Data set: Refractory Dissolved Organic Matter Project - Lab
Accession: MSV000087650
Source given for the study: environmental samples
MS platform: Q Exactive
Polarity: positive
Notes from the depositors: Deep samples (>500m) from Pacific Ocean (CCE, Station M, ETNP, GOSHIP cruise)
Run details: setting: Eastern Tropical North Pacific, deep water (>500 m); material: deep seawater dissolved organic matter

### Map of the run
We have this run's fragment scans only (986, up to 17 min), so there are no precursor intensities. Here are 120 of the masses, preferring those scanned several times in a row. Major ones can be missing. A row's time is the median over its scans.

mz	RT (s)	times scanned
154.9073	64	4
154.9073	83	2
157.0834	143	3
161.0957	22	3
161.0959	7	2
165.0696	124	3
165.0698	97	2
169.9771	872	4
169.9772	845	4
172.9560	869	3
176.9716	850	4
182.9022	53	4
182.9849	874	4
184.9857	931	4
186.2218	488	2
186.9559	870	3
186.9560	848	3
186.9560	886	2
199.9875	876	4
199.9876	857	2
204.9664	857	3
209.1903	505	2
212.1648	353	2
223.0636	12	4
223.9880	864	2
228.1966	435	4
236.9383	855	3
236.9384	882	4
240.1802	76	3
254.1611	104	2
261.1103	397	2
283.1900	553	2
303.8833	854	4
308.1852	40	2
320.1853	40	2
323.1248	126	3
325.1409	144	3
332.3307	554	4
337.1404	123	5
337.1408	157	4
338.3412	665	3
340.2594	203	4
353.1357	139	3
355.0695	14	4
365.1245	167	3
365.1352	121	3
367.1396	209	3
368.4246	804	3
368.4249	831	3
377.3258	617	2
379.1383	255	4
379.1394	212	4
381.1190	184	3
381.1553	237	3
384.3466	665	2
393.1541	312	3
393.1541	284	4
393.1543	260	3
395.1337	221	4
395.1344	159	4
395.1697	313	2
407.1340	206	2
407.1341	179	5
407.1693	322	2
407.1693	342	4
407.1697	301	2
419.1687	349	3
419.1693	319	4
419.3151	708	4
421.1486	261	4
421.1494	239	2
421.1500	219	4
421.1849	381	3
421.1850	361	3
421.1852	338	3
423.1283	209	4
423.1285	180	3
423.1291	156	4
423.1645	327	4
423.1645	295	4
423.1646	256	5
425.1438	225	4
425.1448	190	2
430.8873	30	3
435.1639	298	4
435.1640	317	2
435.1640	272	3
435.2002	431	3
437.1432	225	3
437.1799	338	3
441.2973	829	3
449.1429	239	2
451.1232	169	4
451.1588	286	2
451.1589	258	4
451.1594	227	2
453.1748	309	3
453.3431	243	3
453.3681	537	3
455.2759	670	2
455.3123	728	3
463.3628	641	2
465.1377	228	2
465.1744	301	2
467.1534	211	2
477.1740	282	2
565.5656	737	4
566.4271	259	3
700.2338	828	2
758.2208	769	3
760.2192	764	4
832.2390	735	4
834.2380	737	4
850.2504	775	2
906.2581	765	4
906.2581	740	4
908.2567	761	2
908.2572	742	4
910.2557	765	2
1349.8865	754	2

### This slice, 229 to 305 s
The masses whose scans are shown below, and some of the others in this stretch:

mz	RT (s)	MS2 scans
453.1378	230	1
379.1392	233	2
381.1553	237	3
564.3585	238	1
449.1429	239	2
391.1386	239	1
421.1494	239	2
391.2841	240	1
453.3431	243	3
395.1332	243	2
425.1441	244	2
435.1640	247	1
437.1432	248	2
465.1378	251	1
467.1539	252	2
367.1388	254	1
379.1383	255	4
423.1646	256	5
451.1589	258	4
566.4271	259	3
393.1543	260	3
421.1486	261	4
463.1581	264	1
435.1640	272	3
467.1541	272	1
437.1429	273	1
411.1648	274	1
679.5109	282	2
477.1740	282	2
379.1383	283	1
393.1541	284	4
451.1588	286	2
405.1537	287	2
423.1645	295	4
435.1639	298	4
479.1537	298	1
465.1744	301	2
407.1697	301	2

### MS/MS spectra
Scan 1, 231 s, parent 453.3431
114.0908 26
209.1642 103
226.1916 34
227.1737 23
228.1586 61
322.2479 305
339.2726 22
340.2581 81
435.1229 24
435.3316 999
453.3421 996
[M+H]+ of C24H44N4O4; best candidate, uncertain: O=C1CCCCCNC(=O)CCCCCNC(=O)CCCCCNC(=O)CCCCCN1.
Structure candidates for C24H44N4O4 [M+H]+, most likely first: O=C1CCCCCNC(=O)CCCCCNC(=O)CCCCCNC(=O)CCCCCN1 (63%); none of these (37%)
Annotated peaks: 453.3421: precursor; 435.3316: C24H43N4O3+ loss of H2O; 340.2581: C18H34N3O3+; 322.2479: C18H32N3O2+; 228.1586: C12H22NO3+; 209.1642: C12H21N2O+

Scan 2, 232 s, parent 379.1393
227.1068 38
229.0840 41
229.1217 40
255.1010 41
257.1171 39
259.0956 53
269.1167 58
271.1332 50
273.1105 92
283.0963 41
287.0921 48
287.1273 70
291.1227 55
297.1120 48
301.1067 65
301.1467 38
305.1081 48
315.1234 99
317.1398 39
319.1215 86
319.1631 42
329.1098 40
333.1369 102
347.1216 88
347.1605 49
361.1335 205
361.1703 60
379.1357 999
Best ion formula, uncertain: C19H23O8+. This scan alone may not settle the call.

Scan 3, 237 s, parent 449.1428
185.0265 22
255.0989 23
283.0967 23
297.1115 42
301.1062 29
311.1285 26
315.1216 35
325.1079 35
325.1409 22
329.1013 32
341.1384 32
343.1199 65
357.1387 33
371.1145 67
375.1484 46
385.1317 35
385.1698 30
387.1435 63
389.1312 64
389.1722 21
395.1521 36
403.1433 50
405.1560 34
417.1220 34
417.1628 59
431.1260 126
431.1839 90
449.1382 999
No confident match or formula.

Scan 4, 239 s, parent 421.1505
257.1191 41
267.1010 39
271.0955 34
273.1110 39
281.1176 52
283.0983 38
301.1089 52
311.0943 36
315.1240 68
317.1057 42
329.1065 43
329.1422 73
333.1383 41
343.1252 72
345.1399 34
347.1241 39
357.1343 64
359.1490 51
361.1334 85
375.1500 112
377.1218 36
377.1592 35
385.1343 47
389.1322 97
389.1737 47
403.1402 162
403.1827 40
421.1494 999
Best ion formula, uncertain: C21H25O9+. This scan alone may not settle the call.

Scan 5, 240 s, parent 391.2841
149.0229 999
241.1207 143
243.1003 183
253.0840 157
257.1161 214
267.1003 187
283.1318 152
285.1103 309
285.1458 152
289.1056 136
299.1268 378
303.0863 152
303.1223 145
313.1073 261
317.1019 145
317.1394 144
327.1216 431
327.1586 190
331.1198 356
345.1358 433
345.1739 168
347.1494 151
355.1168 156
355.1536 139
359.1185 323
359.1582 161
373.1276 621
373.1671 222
Best ion formula, uncertain: C24H39O4+.

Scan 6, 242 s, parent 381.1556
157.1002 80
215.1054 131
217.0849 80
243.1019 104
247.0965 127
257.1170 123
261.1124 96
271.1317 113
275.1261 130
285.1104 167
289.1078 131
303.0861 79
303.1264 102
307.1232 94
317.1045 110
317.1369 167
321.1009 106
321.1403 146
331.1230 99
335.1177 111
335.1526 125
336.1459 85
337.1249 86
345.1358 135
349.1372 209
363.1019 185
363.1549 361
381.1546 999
Ion C19H25O8+, likely [M+H]+ of C19H24O8; structure open.

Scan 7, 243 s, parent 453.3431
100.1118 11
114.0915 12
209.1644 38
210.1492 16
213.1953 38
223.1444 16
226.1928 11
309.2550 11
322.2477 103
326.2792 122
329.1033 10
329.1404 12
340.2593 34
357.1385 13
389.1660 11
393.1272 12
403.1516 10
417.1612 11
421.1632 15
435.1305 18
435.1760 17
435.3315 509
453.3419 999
Ion C24H45N4O4+, likely [M+H]+ of C24H44N4O4; structure open. Class: Lactams.
Structure candidates for C24H44N4O4 [M+H]+, most likely first: O=C1CCCCCNC(=O)CCCCCNC(=O)CCCCCNC(=O)CCCCCN1 (19%); O=C1CCCCC(=O)NCCCCCCNC(=O)CCCCC(=O)NCCCCCCN1 (12%); none of these (69%)
Annotated peaks: 453.3419: precursor; 435.3315: C24H43N4O3+ loss of H2O; 326.2792: C18H36N3O2+; 322.2477: C18H32N3O2+; 213.1953: C12H25N2O+; 209.1644: C12H21N2O+

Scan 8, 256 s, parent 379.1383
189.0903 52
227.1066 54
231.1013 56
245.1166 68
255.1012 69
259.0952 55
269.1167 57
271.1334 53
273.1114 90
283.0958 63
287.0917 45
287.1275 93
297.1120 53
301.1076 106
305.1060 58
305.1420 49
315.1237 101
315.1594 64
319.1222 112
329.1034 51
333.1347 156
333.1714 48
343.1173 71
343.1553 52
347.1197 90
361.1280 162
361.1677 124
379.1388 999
Composition C19H23O8+; not identified further.
Annotated peaks: 379.1388: precursor; 361.1280: C19H21O7+ loss of H2O; 343.1173: C19H19O6+ loss of 2 H2O; 297.1120: C18H17O4+; 287.1275: C17H19O4+ loss of C2H4O4; 283.0958: C17H15O4+; 273.1114: C16H17O4+; 269.1167: C17H17O3+; 259.0952: C15H15O4+; 255.1012: C16H15O3+; 245.1166: C15H17O3+; 231.1013: C14H15O3+; 227.1066: C15H15O2+; 189.0903: C12H13O2+

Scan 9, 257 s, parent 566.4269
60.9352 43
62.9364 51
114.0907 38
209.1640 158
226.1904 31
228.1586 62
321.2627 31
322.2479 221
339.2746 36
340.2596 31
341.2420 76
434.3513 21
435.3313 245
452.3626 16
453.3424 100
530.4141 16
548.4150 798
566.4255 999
Ion C30H56N5O5+, likely [M+H]+ of C30H55N5O5; structure open.
Structure candidates for C30H55N5O5 [M+H]+, most likely first: O=C1CCCCCNC(=O)CCCCCNC(=O)CCCCCNC(=O)CCCCCNC(=O)CCCCCN1 (45%); none of these (55%)
Annotated peaks: 566.4255: precursor; 548.4150: C30H54N5O4+ loss of H2O; 453.3424: C24H45N4O4+; 435.3313: C24H43N4O3+; 341.2420: C18H33N2O4+; 339.2746: C18H35N4O2+; 322.2479: C18H32N3O2+; 228.1586: C12H22NO3+; 209.1640: C12H21N2O+; 114.0907: C6H12NO+

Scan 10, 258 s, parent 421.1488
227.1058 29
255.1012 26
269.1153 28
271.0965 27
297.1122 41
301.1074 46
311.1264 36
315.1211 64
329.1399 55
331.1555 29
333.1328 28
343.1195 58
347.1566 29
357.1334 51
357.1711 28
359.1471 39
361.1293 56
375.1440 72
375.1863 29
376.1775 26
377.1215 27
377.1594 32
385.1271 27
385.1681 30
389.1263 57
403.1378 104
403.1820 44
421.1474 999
Composition C21H25O9+; not identified further.
Annotated peaks: 421.1474: precursor; 403.1378: C21H23O8+ loss of H2O; 385.1271: C21H21O7+ loss of 2 H2O; 377.1594: C20H25O7+ loss of CO2; 377.1215: C19H21O8+ loss of C2H4O; 375.1440: C20H23O7+ loss of CH2O2; 359.1471: C20H23O6+ loss of CH2O3; 357.1334: C20H21O6+ loss of CH2O2 + H2O; 333.1328: C18H21O6+ loss of C3H4O3; 315.1211: C18H19O5+; 311.1264: C19H19O4+; 297.1122: C18H17O4+; 271.0965: C16H15O4+; 269.1153: C17H17O3+; 255.1012: C16H15O3+; 227.1058: C15H15O2+

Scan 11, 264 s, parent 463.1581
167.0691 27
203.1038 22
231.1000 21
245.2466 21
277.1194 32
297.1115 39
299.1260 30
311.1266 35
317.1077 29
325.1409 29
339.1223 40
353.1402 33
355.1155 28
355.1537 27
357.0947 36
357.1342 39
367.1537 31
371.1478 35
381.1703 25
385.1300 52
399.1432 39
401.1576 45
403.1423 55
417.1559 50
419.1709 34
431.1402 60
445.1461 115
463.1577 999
Best ion formula, uncertain: C23H27O10+.
Structure candidates, most likely first: deacetylsergeolide, COC(=O)C12OCC34C(CC5C(C)C6=CC(=O)OC6=CC5(C)C3C(O)C1O)OC(=O)C(O)C24 as [M+H]+ (15%); Isobrucein B, COC(=O)C12OCC34C(CC5C(C)=CC(=O)C(O)C5(C)C3C(O)C1O)OC(=O)C(OC(C)=O)C24 as [M+H-H2O]+ (6%); none of these (79%)
Annotated peaks: 463.1577: precursor; 445.1461: C23H25O9+ loss of H2O; 401.1576: C22H25O7+ loss of CH2O3; 399.1432: C22H23O7+ loss of CH2O2 + H2O; 371.1478: C21H23O6+ loss of C2H4O4; 367.1537: C22H23O5+ loss of CH4O5; 357.0947: C19H17O7+; 355.1537: C21H23O5+; 355.1155: C20H19O6+; 339.1223: C20H19O5+; 325.1409: C20H21O4+; 311.1266: C19H19O4+; 299.1260: C18H19O4+; 297.1115: C18H17O4+; 231.1000: C14H15O3+; 167.0691: C9H11O3+

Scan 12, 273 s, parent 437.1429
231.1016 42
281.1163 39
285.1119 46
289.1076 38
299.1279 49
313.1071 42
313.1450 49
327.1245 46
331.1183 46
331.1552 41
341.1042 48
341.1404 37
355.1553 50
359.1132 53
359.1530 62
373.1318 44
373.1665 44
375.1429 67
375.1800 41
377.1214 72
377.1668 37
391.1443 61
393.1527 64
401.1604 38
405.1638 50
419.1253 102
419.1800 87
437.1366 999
Losses from the precursor: CO2 to 393.1527, C2H4O2 to 377.1214.

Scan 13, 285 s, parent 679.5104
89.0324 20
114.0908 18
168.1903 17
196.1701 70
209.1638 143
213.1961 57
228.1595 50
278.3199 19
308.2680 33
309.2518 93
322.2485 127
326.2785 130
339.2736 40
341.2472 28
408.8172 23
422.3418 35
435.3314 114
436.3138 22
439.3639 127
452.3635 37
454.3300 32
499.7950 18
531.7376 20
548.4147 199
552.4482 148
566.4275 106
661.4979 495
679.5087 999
Best ion formula, uncertain: C36H67N6O6+.
Structure candidates for C36H66N6O6 [M+H]+, most likely first: O=C1CCCCC(=O)NCCCCCCNC(=O)CCCCC(=O)NCCCCCCNC(=O)CCCCC(=O)NCCCCCCN1 (13%); O=C1CCCCCNC(=O)CCCCCNC(=O)CCCCCNC(=O)CCCCCNC(=O)CCCCCNC(=O)CCCCCN1 (8%); none of these (79%)
Annotated peaks: 679.5087: precursor; 661.4979: C36H65N6O5+ loss of H2O; 548.4147: C30H54N5O4+; 435.3314: C24H43N4O3+; 341.2472: C23H33O2+; 339.2736: C18H35N4O2+; 326.2785: C18H36N3O2+; 322.2485: C18H32N3O2+; 309.2518: C18H33N2O2+; 308.2680: C18H34N3O+; 228.1595: C12H22NO3+; 213.1961: C12H25N2O+; 209.1638: C12H21N2O+

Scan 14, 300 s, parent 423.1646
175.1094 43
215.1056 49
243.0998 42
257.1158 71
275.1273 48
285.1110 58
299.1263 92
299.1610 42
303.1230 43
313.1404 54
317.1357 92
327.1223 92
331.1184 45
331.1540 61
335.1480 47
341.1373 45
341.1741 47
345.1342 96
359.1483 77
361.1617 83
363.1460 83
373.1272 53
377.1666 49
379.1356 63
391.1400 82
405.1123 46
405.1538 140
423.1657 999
Best ion formula, uncertain: C21H27O9+.

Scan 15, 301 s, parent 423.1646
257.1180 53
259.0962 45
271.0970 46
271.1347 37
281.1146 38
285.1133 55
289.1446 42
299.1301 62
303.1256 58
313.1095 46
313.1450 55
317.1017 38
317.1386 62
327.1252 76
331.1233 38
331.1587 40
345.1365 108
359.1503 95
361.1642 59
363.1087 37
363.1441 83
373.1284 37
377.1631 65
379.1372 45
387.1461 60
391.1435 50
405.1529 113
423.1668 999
Losses from the precursor: H2O to 405.1529, C2H4O2 to 363.1441.

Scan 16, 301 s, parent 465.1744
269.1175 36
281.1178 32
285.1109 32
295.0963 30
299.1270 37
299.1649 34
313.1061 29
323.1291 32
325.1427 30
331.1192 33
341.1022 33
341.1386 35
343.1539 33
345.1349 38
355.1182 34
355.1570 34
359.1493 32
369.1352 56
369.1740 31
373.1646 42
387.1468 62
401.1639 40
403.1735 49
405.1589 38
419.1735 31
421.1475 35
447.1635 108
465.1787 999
Losses from the precursor: H2O to 447.1635, C6H12O6 to 285.1109.

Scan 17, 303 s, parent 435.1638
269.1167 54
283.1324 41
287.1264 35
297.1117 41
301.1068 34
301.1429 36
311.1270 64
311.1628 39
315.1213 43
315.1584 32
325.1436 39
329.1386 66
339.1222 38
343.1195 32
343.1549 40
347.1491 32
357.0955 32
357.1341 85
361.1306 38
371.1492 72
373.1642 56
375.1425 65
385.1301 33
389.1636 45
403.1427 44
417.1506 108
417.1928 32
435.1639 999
Best ion formula, uncertain: C22H27O9+.
Annotated peaks: 435.1639: precursor; 375.1425: C20H23O7+ loss of C2H4O2; 373.1642: C21H25O6+ loss of CH2O3; 357.0955: C19H17O7+; 347.1491: C19H23O6+ loss of C3H4O3; 339.1222: C20H19O5+; 325.1436: C20H21O4+; 315.1584: C19H23O4+; 315.1213: C18H19O5+; 311.1628: C20H23O3+; 311.1270: C19H19O4+; 301.1429: C18H21O4+; 301.1068: C17H17O5+; 297.1117: C18H17O4+; 287.1264: C17H19O4+; 283.1324: C18H19O3+; 269.1167: C17H17O3+

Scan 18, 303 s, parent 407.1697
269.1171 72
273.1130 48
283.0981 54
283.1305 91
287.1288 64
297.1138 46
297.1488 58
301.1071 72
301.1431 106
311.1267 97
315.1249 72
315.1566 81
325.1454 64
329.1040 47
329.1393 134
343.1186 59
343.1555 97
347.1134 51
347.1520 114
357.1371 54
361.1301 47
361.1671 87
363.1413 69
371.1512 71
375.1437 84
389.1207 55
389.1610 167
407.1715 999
Losses from the precursor: CH4O to 375.1437.

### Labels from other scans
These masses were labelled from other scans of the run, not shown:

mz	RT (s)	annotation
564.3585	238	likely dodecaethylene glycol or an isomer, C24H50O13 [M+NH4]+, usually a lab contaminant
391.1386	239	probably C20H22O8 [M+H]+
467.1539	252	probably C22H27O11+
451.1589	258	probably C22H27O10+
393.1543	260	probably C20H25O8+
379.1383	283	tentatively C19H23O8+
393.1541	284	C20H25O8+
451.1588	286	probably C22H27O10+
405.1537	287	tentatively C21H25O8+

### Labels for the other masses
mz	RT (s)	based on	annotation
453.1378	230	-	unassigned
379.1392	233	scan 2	tentatively C19H23O8+
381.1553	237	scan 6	probably C19H24O8 [M+H]+
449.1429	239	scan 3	unassigned
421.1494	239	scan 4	tentatively C21H25O9+
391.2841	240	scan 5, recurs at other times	tentatively C24H39O4+ (perhaps background, or a peak's tail)
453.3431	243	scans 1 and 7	tentatively O=C1CCCCCNC(=O)CCCCCNC(=O)CCCCCNC(=O)CCCCCN1, C24H44N4O4 [M+H]+, usually a lab contaminant
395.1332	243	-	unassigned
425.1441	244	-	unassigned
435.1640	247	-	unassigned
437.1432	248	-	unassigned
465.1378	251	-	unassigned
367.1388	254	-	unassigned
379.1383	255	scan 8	C19H23O8+
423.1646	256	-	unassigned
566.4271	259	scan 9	probably C30H55N5O5 [M+H]+
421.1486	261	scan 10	C21H25O9+
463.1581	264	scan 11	tentatively C23H27O10+
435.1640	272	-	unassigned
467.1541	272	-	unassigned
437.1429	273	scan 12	unassigned
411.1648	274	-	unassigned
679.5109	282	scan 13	tentatively C36H67N6O6+
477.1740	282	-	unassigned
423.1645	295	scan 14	tentatively C21H27O9+
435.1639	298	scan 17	tentatively C22H27O9+
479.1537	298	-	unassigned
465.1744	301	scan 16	unassigned
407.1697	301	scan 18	unassigned